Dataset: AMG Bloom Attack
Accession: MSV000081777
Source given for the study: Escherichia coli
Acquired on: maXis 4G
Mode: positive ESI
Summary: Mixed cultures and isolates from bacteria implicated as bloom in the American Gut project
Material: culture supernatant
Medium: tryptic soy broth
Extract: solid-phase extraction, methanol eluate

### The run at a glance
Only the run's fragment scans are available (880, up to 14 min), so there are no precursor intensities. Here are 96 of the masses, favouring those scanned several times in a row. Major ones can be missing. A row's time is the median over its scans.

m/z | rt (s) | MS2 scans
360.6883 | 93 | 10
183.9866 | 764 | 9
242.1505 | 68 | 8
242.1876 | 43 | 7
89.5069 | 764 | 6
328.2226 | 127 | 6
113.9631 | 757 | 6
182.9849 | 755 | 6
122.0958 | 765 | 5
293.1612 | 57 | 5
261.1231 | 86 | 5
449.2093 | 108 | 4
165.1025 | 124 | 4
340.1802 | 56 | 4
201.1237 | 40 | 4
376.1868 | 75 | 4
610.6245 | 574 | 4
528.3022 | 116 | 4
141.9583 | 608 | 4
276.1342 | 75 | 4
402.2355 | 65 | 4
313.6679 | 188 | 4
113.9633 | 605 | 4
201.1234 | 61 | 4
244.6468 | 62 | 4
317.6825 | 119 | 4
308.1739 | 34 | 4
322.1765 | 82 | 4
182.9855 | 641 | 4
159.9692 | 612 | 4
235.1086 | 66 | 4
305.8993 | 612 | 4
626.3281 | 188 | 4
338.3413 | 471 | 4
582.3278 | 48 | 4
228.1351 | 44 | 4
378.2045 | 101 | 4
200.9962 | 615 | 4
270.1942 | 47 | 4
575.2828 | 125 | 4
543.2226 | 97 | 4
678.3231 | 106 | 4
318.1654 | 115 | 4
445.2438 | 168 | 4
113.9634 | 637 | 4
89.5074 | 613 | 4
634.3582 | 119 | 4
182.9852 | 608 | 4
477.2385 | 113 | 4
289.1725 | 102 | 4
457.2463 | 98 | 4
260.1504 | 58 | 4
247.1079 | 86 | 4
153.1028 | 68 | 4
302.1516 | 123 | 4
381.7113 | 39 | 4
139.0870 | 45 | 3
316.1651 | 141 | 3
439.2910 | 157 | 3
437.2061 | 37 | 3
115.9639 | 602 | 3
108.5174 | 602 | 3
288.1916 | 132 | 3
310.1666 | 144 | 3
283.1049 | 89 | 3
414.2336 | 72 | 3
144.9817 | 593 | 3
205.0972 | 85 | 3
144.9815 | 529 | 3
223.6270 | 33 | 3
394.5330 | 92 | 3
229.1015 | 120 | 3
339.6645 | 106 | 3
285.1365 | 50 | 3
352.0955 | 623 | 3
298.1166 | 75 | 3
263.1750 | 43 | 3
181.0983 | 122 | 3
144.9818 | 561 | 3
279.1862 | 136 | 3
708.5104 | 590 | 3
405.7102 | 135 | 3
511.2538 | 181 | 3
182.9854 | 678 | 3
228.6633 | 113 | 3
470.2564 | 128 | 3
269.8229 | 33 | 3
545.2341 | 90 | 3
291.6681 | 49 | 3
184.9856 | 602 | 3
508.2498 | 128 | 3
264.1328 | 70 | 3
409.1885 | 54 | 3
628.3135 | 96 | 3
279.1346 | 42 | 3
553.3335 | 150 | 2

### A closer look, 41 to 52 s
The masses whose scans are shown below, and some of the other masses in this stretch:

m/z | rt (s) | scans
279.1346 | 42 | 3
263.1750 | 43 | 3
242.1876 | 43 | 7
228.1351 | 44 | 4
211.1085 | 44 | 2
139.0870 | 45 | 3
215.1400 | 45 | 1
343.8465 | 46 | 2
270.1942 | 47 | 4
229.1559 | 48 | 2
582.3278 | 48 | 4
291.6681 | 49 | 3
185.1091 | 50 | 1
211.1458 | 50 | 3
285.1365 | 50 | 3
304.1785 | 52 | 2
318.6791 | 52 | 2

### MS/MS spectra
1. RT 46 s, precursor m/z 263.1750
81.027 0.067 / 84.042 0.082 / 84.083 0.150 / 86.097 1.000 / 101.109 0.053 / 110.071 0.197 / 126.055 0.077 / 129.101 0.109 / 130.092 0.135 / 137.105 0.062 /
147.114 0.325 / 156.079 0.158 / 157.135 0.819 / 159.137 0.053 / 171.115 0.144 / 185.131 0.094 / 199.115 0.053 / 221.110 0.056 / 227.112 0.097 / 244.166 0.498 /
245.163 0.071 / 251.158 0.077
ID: Best ion formula, uncertain: C15H23N2O2+. A better scan would help confirm this.

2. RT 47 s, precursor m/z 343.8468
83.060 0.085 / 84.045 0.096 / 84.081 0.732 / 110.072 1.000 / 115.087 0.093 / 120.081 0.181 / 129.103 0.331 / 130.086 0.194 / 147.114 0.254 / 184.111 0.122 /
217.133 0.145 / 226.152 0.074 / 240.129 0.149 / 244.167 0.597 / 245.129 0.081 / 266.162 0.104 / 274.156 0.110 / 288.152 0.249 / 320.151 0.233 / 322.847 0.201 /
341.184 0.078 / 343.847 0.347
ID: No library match. No formula scored well. Fragments with one fitting formula: 129.103 C6H13N2O+, 115.087 C5H11N2O+, 84.081 C5H10N+, 84.045 C4H6NO+, 83.060 C4H7N2+. Commonly read as 84.081 (lysine or pipecolate immonium), though other structures fit.

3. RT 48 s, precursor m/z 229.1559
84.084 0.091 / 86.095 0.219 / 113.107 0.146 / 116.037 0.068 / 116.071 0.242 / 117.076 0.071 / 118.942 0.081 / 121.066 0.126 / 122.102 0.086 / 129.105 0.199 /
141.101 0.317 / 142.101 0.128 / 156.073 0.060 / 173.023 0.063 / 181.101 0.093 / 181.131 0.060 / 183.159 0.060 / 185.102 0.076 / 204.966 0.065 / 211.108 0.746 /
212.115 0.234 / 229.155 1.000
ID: Composition C11H21N2O3+; not identified further. A better scan would help confirm this.

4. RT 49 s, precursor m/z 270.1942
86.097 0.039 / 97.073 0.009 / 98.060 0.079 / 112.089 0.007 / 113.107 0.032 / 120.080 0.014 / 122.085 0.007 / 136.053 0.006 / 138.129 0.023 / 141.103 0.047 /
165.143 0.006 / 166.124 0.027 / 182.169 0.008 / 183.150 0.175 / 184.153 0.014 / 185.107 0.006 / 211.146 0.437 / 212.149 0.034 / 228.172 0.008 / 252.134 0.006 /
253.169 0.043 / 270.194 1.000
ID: Likely formula C12H23N5O2 ([M+H]+, ion C12H24N5O2+).

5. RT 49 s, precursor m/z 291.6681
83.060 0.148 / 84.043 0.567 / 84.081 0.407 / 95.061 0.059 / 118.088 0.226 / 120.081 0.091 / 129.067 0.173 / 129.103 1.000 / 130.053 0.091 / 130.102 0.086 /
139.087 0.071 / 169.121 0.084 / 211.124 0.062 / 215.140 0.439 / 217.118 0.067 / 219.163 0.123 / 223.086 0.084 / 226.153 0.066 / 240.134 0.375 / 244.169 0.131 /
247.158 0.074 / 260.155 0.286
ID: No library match. No formula scored well. Fragments with one fitting formula: 84.081 C5H10N+. Commonly read as 84.081 (lysine or pipecolate immonium), though other structures fit.

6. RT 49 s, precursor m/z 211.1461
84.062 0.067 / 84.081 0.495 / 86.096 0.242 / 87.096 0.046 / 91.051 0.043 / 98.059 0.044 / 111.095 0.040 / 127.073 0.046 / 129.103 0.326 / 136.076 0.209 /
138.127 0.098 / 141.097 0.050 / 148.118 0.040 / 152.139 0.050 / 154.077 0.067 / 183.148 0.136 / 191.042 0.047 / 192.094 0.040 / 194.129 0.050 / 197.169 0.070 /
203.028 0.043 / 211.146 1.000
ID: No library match. Candidate ion formulas, none certain: C11H19N2O2+ 0.11. Fragments with one fitting formula: 129.103 C6H13N2O+, 84.081 C5H10N+. Commonly read as 84.081 (lysine or pipecolate immonium), though other structures fit.

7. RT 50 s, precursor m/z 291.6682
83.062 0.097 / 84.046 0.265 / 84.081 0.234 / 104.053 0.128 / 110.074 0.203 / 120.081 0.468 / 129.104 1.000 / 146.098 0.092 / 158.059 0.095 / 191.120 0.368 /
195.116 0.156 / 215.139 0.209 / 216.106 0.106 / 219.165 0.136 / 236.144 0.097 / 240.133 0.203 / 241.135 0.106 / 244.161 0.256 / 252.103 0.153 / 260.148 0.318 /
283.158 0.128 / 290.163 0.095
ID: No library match. No formula scored well. Fragments with one fitting formula: 84.081 C5H10N+, 84.046 C4H6NO+, 83.062 C4H7N2+. Commonly read as 84.081 (lysine or pipecolate immonium), 84.046 (glutamate or glutamine fragment), though other structures fit.

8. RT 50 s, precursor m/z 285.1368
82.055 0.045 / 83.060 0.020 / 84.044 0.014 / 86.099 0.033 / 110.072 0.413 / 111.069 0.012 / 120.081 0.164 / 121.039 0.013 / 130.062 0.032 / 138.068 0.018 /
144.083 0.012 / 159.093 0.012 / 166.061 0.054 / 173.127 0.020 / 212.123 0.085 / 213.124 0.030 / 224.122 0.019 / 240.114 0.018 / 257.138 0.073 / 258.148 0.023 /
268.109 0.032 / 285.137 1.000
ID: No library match. Candidate ion formulas, none certain: C15H17N4O2+ 0.29; C12H21N4O2S+ 0.25; C13H22N2O3P+ 0.09.

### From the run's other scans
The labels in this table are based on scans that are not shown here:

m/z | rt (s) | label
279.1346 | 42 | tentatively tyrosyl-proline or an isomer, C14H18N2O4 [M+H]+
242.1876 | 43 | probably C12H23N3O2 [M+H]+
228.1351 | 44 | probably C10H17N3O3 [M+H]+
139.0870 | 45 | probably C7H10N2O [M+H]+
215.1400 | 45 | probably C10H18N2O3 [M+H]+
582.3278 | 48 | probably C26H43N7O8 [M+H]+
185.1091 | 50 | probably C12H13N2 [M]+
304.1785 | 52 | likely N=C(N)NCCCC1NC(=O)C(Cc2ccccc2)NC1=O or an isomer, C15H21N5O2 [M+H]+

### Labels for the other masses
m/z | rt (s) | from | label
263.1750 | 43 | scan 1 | tentatively C15H23N2O2+
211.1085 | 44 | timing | probably [M+H-NH3]+ of the molecule that gives 228.1351 (C10H17N3O3)
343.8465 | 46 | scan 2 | unlabelled
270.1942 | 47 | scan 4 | probably C12H23N5O2 [M+H]+
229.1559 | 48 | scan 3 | probably C11H21N2O3+
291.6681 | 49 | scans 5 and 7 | unlabelled
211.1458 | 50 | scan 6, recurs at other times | unlabelled (perhaps background, or a peak's tail)
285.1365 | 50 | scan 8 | unlabelled
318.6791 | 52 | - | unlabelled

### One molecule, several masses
- At 44 s, 2 masses probably come from one molecule, C10H17N3O3: 228.1351 [M+H]+ and 211.1085 [M+H-NH3]+.